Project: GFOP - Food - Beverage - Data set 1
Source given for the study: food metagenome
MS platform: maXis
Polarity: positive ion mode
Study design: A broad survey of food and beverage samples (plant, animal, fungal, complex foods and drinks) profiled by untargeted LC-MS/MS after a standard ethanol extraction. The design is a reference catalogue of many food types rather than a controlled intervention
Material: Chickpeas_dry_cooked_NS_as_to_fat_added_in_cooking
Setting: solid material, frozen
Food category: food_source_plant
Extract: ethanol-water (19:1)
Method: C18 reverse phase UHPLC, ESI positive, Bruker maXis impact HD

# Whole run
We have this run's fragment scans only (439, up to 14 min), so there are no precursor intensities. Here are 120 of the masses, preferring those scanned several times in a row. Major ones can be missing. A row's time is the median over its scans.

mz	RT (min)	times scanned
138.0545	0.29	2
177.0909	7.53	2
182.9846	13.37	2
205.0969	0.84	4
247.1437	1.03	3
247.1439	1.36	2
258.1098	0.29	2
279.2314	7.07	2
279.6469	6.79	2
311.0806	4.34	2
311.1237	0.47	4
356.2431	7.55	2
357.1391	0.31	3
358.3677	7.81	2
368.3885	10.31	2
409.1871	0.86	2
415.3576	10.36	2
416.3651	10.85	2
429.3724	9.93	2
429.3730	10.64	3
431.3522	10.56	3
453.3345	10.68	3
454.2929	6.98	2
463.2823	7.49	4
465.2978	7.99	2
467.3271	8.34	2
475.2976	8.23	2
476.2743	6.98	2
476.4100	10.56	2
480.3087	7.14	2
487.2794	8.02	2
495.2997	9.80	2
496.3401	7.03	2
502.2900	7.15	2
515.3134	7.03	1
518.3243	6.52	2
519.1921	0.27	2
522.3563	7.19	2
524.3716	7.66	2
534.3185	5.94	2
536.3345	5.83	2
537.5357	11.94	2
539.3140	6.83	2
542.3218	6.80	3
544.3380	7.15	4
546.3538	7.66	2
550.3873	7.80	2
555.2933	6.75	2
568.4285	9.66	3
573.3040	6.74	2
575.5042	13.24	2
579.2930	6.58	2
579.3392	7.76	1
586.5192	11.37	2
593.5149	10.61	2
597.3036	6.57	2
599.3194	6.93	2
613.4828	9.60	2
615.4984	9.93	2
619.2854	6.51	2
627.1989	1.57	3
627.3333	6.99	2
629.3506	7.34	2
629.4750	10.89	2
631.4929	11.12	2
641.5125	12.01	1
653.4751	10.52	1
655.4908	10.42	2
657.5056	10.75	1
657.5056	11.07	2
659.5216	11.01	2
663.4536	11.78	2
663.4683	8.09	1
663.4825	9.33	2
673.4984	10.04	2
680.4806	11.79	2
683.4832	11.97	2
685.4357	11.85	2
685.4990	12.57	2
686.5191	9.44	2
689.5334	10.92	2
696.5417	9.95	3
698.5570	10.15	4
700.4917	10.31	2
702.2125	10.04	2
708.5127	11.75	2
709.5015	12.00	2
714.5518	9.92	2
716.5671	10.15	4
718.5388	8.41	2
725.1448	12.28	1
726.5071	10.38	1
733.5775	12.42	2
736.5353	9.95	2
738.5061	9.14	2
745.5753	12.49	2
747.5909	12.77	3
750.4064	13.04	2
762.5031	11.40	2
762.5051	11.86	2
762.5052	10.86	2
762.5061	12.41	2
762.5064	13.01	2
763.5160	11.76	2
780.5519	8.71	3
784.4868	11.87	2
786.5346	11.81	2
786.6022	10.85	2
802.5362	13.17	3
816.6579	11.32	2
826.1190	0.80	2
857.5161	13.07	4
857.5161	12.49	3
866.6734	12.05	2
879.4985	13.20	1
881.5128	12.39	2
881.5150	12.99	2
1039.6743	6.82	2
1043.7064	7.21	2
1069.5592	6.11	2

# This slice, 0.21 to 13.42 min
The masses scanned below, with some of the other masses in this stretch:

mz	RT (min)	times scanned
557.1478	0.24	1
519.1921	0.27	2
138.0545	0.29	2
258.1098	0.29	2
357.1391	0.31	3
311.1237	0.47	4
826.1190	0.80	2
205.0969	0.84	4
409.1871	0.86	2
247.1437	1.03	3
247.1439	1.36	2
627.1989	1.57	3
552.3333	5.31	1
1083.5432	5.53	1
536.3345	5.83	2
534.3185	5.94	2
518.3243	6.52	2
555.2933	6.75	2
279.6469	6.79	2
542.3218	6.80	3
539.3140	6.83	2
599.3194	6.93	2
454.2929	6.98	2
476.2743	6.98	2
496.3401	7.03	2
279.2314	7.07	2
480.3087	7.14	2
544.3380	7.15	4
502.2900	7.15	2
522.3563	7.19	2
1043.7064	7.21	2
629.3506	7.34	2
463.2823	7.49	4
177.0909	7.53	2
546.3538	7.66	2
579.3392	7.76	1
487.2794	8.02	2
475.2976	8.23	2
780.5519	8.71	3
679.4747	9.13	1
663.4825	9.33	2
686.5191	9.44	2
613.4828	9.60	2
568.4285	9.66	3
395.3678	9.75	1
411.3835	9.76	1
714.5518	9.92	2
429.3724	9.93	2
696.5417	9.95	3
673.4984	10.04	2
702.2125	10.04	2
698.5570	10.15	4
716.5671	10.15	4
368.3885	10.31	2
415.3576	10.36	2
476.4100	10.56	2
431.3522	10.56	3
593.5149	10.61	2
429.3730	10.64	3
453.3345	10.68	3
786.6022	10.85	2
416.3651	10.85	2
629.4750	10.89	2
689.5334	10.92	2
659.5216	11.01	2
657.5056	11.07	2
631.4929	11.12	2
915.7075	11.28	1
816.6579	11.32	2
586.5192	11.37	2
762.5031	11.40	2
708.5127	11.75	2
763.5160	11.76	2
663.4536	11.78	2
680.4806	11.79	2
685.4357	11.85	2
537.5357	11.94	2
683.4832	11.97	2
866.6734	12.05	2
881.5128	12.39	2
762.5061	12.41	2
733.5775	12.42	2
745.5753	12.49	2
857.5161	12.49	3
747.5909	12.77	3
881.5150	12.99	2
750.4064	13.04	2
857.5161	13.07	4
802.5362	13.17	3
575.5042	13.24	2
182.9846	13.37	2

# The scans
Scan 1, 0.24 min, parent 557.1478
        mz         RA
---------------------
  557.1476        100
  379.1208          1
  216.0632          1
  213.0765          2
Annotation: Likely formula C19H34O16 ([M+K]+, ion C19H34KO16+). Confidence 0.91. Class: Organooxygen compounds. This ion alone may not settle the call.

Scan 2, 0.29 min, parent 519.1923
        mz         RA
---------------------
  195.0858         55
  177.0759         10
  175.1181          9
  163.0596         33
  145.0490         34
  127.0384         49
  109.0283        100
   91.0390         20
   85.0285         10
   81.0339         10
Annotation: Elutes with scan 1, and the two masses fit one molecule, C19H34O16, as [M+K]+ there and [M+H]+ here. So this ion is probably C19H35O16+.

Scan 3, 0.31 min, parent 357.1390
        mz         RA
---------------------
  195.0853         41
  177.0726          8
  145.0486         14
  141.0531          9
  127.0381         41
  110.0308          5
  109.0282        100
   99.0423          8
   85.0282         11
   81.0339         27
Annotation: Peaks explained: 195.0853 C7H15O6+, 127.0381 C6H7O3+, 109.0282 C6H5O2+, 81.0339 C5H5O+. Likely formula C13H24O11 ([M+H]+, ion C13H25O11+). Confidence 0.98.
Structure candidates for C13H24O11 [M+H]+, most likely first: galactopinitol A, COC1C(O)C(O)C(O)C(OC2OC(CO)C(O)C(O)C2O)C1O: 0.06; 4-O-Methylgalactinol, COC1C(O)C(O)C(O)C(O)C1OC1OC(CO)C(O)C(O)C1O: 0.05; none of these: 0.89

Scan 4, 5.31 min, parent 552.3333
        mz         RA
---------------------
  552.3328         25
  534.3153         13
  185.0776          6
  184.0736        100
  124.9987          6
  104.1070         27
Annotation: Assigned ions: 534.3153 C26H49NO8P+, 184.0736 C5H15NO4P+, 124.9987 C2H6O4P+, 104.1070 C5H14NO+. Tentatively the lipid LPC 18:2;O2 (C26H50NO9P, [M+H]+). Confidence 0.89.

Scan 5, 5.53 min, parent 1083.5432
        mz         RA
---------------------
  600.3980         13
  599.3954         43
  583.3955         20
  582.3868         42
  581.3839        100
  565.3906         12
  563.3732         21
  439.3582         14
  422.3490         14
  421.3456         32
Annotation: Best ion formula, uncertain: C54H83O22+. Some main peaks are unassigned, so the spectrum may be mixed.

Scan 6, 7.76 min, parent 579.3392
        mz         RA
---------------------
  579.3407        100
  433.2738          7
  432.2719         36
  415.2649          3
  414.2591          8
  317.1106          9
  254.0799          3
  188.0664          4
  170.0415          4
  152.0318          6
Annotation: Likely formula C32H48N2O6 ([M+Na]+, ion C32H48N2NaO6+). Confidence 0.87. Class: Carboxylic acids and derivatives. This ion alone may not settle the call.

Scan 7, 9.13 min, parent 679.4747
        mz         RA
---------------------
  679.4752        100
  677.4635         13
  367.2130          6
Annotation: Best ion formula, uncertain: C37H68NaO9+. This ion alone may not settle the call.

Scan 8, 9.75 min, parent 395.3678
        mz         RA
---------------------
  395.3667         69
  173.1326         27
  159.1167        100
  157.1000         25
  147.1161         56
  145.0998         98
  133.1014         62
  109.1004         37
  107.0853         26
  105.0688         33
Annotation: Assigned ions: 173.1326 C13H17+, 159.1167 C12H15+, 147.1161 C11H15+, 133.1014 C10H13+, 109.1004 C8H13+, 105.0688 C8H9+. Best ion formula, uncertain: C29H47+. Confidence 0.88. Class: Steroids and steroid derivatives.
Structure candidates, most likely first: Ikshusterol, CCC(CCC(C)C1CCC2C3C(O)C=C4CC(O)CCC4(C)C3CCC12C)C(C)C as [M+H-2H2O]+: 0.19; Stigmast-4-ene-3,6-diol, CCC(CCC(C)C1CCC2C3CC(O)C4=CC(O)CCC4(C)C3CCC12C)C(C)C as [M+H-2H2O]+: 0.04; CCC(CCC(C)C1CCC2C3C=CC4=CC=CCC4(C)C3CCC12C)C(C)C as [M+H]+: 0.04; none of these: 0.73

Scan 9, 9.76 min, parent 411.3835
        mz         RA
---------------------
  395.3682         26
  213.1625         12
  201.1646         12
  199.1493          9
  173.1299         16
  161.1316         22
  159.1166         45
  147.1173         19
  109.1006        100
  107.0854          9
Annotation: Composition C26H51O3+; not identified further. Confidence 0.98. Class: Fatty Acyls. A better scan would help confirm this.

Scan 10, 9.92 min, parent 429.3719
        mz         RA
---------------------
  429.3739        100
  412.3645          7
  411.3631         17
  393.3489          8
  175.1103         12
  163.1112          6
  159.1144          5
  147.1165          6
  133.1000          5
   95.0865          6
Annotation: Fragments: 411.3631 C29H47O+, 393.3489 C29H45+, 147.1165 C11H15+. Likely formula C29H48O2 ([M+H]+, ion C29H49O2+).

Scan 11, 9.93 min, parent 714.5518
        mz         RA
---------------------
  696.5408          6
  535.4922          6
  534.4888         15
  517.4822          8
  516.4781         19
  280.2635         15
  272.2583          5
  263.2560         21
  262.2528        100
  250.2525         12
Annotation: Tentatively the lipid HexCer 34:2;O3 (C40H75NO9, [M+H]+). Confidence 0.53.

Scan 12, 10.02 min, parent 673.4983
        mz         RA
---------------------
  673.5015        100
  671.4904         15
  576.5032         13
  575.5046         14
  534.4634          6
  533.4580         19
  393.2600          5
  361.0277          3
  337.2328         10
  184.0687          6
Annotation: Best ion formula, uncertain: C39H70NaO7+.

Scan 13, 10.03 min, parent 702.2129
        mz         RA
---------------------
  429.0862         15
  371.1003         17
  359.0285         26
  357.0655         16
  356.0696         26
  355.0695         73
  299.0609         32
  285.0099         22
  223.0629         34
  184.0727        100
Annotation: Likely siloxane background ion. Confidence 0.95.

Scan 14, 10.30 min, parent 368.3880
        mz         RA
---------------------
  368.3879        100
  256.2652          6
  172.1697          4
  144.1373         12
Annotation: Assigned ions: 172.1697 C10H22NO+, 144.1373 C8H18NO+. Likely formula C24H49NO ([M+H]+, ion C24H50NO+). Confidence 0.85. Class: Fatty Acyls.
Structure candidates for C24H49NO [M+H]+, most likely first: N-hexadecyloctanamide, CCCCCCCCCCCCCCCCNC(=O)CCCCCCC: 0.28; N-octylhexadecanamide, CCCCCCCCCCCCCCCC(=O)NCCCCCCCC: 0.13; amylamine-C19:0, CCCCCCCCCCCCCCCCCCC(=O)NCCCCC: 0.05; none of these: 0.54

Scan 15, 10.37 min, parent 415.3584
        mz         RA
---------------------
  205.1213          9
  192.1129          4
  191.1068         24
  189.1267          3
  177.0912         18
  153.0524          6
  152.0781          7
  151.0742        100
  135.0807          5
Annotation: Best ion formula, uncertain: C28H47O2+. A better scan would help confirm this. Confidence 0.64.
Structure candidates for C28H46O2 [M+H]+, most likely first: CC(C)=CCCC(C)CCCC(C)CCCC1(C)CCc2cc(O)c(C)c(C)c2O1: 0.08; CC(C)=CCCC(C)CCCC(C)CCCC1(C)CCc2c(C)c(O)cc(C)c2O1: 0.04; none of these: 0.88

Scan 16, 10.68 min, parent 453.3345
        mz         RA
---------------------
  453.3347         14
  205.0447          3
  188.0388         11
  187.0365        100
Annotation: Best ion formula, uncertain: C28H46NaO3+. Confidence 0.58.
Structure candidates for C28H46O3 [M+Na]+, most likely first: Cc1c(O)cc2c(c1C=O)OC(C)(CCCC(C)CCCC(C)CCCC(C)C)CC2: 0.11; Cc1cc(O)c(C=O)c2c1OC(C)(CCCC(C)CCCC(C)CCCC(C)C)CC2: 0.10; CC(=O)c1c(O)ccc2c1OC(C)(CCCC(C)CCCC(C)CCCC(C)C)CC2: 0.06; CC(=O)c1cc2c(cc1O)OC(C)(CCCC(C)CCCC(C)CCCC(C)C)CC2: 0.04; none of these: 0.69

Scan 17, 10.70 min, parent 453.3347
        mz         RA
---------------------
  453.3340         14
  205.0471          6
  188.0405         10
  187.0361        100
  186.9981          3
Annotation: Best ion formula, uncertain: C28H46NaO3+. Confidence 0.58.
Structure candidates for C28H46O3 [M+Na]+, most likely first: Cc1c(O)cc2c(c1C=O)OC(C)(CCCC(C)CCCC(C)CCCC(C)C)CC2: 0.11; Cc1cc(O)c(C=O)c2c1OC(C)(CCCC(C)CCCC(C)CCCC(C)C)CC2: 0.10; CC(=O)c1c(O)ccc2c1OC(C)(CCCC(C)CCCC(C)CCCC(C)C)CC2: 0.06; CC(=O)c1cc2c(cc1O)OC(C)(CCCC(C)CCCC(C)CCCC(C)C)CC2: 0.04; none of these: 0.69

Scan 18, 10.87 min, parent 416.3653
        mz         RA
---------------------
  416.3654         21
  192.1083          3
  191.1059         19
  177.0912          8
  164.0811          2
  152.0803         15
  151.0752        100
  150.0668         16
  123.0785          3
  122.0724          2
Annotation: Formula candidates: C24H51NO2P+, score 0.18.

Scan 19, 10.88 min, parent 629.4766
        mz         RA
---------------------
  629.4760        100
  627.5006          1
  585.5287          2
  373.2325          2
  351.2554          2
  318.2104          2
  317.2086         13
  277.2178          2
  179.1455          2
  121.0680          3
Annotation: Best ion formula, uncertain: C37H66NaO6+.

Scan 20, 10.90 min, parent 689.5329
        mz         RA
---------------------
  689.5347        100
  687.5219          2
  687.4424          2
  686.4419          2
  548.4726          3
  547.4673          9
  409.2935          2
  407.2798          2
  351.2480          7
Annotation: Best ion formula, uncertain: C40H74NaO7+.

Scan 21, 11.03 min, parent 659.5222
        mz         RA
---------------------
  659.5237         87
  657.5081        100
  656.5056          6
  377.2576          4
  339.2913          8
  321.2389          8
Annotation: Composition C39H72NaO6+; not identified further.

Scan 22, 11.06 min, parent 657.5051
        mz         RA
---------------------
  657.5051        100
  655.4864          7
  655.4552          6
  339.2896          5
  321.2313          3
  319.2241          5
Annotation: Assigned ions: 339.2896 C21H39O3+, 319.2241 C18H32NaO3+. Best ion formula, uncertain: C39H70NaO6+.

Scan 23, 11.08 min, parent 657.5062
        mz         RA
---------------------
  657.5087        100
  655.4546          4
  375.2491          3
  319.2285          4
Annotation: Best ion formula, uncertain: C39H70NaO6+.

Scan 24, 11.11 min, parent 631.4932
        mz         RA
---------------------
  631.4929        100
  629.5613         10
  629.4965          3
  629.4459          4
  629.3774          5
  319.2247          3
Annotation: Best ion formula, uncertain: C37H68NaO6+. A better scan would help confirm this.

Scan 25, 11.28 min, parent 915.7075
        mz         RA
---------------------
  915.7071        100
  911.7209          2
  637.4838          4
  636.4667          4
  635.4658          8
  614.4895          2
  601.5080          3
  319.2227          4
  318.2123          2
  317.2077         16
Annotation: Assigned product ions: 319.2227 C18H32NaO3+, 317.2077 C18H30NaO3+. Best ion formula, uncertain: C57H96NaO7+.

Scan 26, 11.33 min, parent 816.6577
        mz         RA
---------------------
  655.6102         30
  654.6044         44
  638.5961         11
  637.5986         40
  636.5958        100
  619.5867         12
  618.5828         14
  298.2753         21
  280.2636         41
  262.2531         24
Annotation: Fragment formulas: 654.6044 C40H80NO5+, 618.5828 C40H76NO3+, 280.2636 C18H34NO+, 262.2531 C18H32N+. Composition C46H90NO10+; not identified further. Confidence 0.99.

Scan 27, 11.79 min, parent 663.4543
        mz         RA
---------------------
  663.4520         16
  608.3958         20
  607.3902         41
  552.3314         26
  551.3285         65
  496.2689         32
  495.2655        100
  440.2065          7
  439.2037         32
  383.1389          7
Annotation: Neutral losses: C4H8 (butene) to 607.3902. Neutral formula C42H63O4P ([M+H]+); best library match Tris(2,4-di-tert-butylphenyl)phosphate, SMILES CC(C)(C)c1cc(C(C)(C)C)ccc1OP(=O)(Oc1ccc(C(C)(C)C)cc1C(C)(C)C)Oc1ccc(C(C)(C)C)cc1C(C)(C)C. Compound class: Organic phosphoric acids and derivatives.

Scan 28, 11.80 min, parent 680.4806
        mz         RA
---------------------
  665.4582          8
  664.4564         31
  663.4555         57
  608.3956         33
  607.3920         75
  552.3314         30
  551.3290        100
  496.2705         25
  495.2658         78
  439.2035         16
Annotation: Elutes with scan 27, and together they fit one molecule, C42H63O4P, as [M+H]+ there and [M+NH4]+ here. Assigned ions: 551.3290 C34H48O4P+, 495.2658 C30H40O4P+. Likely Tris(2,4-di-tert-butylphenyl)phosphate, CC(C)(C)c1ccc(OP(=O)(Oc2ccc(C(C)(C)C)cc2C(C)(C)C)Oc2ccc(C(C)(C)C)cc2C(C)(C)C)c(C(C)(C)C)c1 (C42H63O4P, [M+NH4]+). Confidence 0.80. Class: Organic phosphoric acids and derivatives.
Structure candidates for C42H63O4P [M+NH4]+, most likely first: Tris(2,4-di-tert-butylphenyl)phosphate, CC(C)(C)c1ccc(OP(=O)(Oc2ccc(C(C)(C)C)cc2C(C)(C)C)Oc2ccc(C(C)(C)C)cc2C(C)(C)C)c(C(C)(C)C)c1: 0.80; none of these: 0.20

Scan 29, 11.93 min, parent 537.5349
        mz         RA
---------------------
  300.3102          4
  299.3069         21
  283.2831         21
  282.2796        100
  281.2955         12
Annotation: [M+H]+ of C34H68N2O2; a weak lead is N-[2-(hexadecanoylamino)ethyl]hexadecanamide, CCCCCCCCCCCCCCCC(=O)NCCNC(=O)CCCCCCCCCCCCCCC or something close to it. A better scan would help confirm this. Confidence 0.62.

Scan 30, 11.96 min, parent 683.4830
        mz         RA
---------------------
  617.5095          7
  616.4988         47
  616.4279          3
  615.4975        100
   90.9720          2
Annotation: Formula candidates: C39H72O5PS+, score 0.11.

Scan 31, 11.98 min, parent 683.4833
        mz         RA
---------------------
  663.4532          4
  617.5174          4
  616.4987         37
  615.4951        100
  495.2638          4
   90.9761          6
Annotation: Formula candidates: C39H72O5PS+, score 0.09.

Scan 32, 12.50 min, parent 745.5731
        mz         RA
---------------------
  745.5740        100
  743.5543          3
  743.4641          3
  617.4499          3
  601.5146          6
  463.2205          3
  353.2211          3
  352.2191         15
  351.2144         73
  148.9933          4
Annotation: Formula candidates: C44H77N2O7+, score 0.10.

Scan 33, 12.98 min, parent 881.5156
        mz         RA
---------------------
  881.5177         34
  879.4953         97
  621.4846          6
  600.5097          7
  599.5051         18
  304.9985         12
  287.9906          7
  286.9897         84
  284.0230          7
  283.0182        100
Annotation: Likely formula C45H79O13P ([M+Na]+, ion C45H79NaO13P+). A better scan would help confirm this. Confidence 0.75.

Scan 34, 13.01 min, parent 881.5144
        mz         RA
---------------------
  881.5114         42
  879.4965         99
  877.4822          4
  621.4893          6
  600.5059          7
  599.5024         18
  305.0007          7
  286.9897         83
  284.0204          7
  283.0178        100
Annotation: Likely formula C45H79O13P ([M+Na]+, ion C45H79NaO13P+). A better scan would help confirm this. Confidence 0.72.

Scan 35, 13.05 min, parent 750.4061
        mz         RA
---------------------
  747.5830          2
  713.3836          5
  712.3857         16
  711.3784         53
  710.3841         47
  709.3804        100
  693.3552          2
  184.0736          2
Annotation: Formula candidates: C39H60NO13+, score 0.39.

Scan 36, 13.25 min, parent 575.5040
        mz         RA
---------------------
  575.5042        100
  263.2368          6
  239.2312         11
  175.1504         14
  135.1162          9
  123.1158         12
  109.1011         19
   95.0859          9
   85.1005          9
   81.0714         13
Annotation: Assigned product ions: 263.2368 C18H31O+, 135.1162 C10H15+, 123.1158 C9H15+, 109.1011 C8H13+, 95.0859 C7H11+, 85.1005 C6H13+. Likely formula C37H68O5 ([M+H-H2O]+, ion C37H67O4+). Confidence 0.89. Class: Glycerolipids.

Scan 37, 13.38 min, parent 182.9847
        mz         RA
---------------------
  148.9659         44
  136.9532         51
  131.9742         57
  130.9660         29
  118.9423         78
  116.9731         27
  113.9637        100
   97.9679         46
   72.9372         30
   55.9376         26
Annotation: Likely inorganic or metal-containing ion. Confidence 0.80.

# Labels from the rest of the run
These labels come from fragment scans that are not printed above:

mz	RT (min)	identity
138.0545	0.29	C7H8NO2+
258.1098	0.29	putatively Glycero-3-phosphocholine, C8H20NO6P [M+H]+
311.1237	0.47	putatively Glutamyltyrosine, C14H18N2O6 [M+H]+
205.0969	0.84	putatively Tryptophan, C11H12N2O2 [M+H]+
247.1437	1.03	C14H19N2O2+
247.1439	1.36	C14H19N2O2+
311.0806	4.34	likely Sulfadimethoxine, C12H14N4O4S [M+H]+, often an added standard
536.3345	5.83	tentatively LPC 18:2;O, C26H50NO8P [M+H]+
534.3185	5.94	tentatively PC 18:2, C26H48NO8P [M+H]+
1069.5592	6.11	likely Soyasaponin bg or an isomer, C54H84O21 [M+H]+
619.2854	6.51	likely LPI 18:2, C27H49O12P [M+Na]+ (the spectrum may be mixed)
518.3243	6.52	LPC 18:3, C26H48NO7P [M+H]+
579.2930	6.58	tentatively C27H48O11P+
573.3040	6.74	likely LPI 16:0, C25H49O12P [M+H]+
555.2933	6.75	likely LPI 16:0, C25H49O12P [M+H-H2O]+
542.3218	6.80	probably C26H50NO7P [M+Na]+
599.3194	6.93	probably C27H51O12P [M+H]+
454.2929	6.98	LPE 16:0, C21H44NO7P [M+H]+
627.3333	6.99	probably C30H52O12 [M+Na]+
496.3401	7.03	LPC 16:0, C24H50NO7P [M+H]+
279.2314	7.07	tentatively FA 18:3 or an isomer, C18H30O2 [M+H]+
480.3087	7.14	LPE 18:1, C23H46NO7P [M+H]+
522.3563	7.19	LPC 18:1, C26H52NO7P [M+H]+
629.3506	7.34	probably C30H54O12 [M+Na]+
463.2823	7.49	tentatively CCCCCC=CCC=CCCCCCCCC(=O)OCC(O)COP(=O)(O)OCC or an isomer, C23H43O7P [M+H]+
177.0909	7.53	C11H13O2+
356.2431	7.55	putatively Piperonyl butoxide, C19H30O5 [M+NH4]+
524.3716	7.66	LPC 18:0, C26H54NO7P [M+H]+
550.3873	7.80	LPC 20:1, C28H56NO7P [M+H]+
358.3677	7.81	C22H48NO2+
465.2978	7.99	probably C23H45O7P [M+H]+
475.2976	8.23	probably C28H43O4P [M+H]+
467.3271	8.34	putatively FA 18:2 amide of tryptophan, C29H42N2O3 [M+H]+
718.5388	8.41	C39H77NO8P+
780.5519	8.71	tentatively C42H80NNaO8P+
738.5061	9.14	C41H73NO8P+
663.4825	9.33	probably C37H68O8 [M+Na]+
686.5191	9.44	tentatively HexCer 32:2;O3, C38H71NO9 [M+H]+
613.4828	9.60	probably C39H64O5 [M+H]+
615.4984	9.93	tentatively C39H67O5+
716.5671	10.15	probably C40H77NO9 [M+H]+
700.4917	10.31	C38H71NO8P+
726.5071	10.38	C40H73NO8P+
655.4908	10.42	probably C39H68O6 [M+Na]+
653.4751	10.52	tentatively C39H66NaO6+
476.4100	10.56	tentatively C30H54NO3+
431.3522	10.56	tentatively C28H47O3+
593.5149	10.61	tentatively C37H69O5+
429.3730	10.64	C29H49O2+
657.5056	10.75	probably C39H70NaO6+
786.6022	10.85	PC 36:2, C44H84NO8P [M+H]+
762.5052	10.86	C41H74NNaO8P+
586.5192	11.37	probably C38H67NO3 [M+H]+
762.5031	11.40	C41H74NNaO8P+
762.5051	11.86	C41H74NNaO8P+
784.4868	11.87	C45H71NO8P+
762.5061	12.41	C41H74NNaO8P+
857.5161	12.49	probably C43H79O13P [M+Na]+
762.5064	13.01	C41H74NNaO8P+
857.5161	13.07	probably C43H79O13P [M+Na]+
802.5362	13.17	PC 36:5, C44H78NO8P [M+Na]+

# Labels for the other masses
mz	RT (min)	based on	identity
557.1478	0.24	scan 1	probably C19H34O16 [M+K]+
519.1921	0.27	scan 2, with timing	probably [M+H]+ of the molecule that gives 557.1478 (C19H34O16)
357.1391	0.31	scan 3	probably C13H24O11 [M+H]+
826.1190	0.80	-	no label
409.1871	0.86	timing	probably [2M+H]+ of the molecule that gives 205.0969 (putatively Tryptophan)
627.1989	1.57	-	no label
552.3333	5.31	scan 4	tentatively LPC 18:2;O2, C26H50NO9P [M+H]+
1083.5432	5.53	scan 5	tentatively C54H83O22+ (the spectrum may be mixed)
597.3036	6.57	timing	probably [M+H]+ of the molecule that gives 619.2854 (likely LPI 18:2)
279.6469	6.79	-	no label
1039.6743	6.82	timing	probably [2M+H]+ of the molecule that gives 542.3218 (C26H50NO7P)
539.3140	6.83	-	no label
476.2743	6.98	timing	probably [M+Na]+ of the molecule that gives 454.2929 (LPE 16:0)
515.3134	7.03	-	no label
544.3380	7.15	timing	probably [M+Na]+ of the molecule that gives 522.3563 (LPC 18:1)
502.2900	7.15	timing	probably [M+Na]+ of the molecule that gives 480.3087 (LPE 18:1)
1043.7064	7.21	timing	probably [2M+H]+ of the molecule that gives 522.3563 (LPC 18:1)
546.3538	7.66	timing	probably [M+Na]+ of the molecule that gives 524.3716 (LPC 18:0)
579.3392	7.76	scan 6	probably C32H48N2O6 [M+Na]+
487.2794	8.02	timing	probably [M+Na]+ of the molecule that gives 465.2978 (C23H45O7P)
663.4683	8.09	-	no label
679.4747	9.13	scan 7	tentatively C37H68NaO9+
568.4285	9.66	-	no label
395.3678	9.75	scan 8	tentatively C29H47+
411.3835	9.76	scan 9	probably C26H51O3+
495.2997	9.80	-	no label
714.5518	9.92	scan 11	tentatively HexCer 34:2;O3, C40H75NO9 [M+H]+
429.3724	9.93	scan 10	probably C29H48O2 [M+H]+
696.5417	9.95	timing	probably [M+H-H2O]+ of the molecule that gives 714.5518 (tentatively HexCer 34:2;O3)
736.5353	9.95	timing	probably [M+Na]+ of the molecule that gives 714.5518 (tentatively HexCer 34:2;O3)
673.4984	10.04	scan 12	tentatively C39H70NaO7+
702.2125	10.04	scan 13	probably a siloxane background ion
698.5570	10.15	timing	probably [M+H-H2O]+ of the molecule that gives 716.5671 (C40H77NO9)
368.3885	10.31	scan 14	probably C24H49NO [M+H]+
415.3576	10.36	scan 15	tentatively C28H47O2+
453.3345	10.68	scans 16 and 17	tentatively C28H46NaO3+
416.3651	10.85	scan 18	no label
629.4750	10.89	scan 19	tentatively C37H66NaO6+
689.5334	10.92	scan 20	tentatively C40H74NaO7+
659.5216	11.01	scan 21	probably C39H72NaO6+
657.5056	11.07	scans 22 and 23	tentatively C39H70NaO6+
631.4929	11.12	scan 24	tentatively C37H68NaO6+
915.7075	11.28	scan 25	tentatively C57H96NaO7+
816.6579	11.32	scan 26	C46H90NO10+
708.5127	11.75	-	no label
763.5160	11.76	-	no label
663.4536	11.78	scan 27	putatively Tris(2,4-di-tert-butylphenyl)phosphate, C42H63O4P [M+H]+, usually a lab contaminant
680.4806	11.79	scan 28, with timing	probably [M+NH4]+ of the molecule that gives 663.4536 (putatively Tris(2,4-di-tert-butylphenyl)phosphate), usually a lab contaminant
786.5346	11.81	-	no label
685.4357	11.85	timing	probably [M+Na]+ of the molecule that gives 663.4536 (putatively Tris(2,4-di-tert-butylphenyl)phosphate), usually a lab contaminant
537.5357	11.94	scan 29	tentatively N-[2-(hexadecanoylamino)ethyl]hexadecanamide or an isomer, C34H68N2O2 [M+H]+, usually a lab contaminant
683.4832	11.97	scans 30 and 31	no label
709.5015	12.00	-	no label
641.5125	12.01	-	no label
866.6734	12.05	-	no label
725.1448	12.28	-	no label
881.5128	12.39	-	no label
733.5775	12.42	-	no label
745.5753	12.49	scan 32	no label
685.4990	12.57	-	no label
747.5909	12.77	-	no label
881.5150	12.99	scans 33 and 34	probably C45H79O13P [M+Na]+
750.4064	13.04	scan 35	no label
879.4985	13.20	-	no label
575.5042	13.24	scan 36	probably C37H68O5 [M+H-H2O]+
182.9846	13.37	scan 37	probably an inorganic or metal-containing ion

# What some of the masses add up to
- At 0.24 min, 2 masses probably come from one molecule, C19H34O16: 557.1478 [M+K]+ and 519.1921 [M+H]+.
- At 0.84 min, 2 masses probably come from one molecule, putatively Tryptophan (C11H12N2O2): 205.0969 [M+H]+ and 409.1871 [2M+H]+.
- At 6.51 min, 2 masses probably come from one molecule, likely LPI 18:2 (C27H49O12P): 619.2854 [M+Na]+ and 597.3036 [M+H]+.
- At 6.80 min, 2 masses probably come from one molecule, C26H50NO7P: 542.3218 [M+Na]+ and 1039.6743 [2M+H]+.
- At 6.98 min, 2 masses probably come from one molecule, LPE 16:0 (C21H44NO7P): 454.2929 [M+H]+ and 476.2743 [M+Na]+.
- At 7.14 min, 2 masses probably come from one molecule, LPE 18:1 (C23H46NO7P): 480.3087 [M+H]+ and 502.2900 [M+Na]+.
- At 7.19 min, 3 masses probably come from one molecule, LPC 18:1 (C26H52NO7P): 522.3563 [M+H]+, 544.3380 [M+Na]+ and 1043.7064 [2M+H]+.
- At 7.66 min, 2 masses probably come from one molecule, LPC 18:0 (C26H54NO7P): 524.3716 [M+H]+ and 546.3538 [M+Na]+.
- At 7.99 min, 2 masses probably come from one molecule, C23H45O7P: 465.2978 [M+H]+ and 487.2794 [M+Na]+.
- At 9.92 min, 3 masses probably come from one molecule, tentatively HexCer 34:2;O3 (C40H75NO9): 714.5518 [M+H]+, 736.5353 [M+Na]+ and 696.5417 [M+H-H2O]+.
- At 10.15 min, 2 masses probably come from one molecule, C40H77NO9: 716.5671 [M+H]+ and 698.5570 [M+H-H2O]+.
- At 11.78 min, 3 masses probably come from one molecule, putatively Tris(2,4-di-tert-butylphenyl)phosphate (C42H63O4P), usually a lab contaminant: 663.4536 [M+H]+, 685.4357 [M+Na]+ and 680.4806 [M+NH4]+.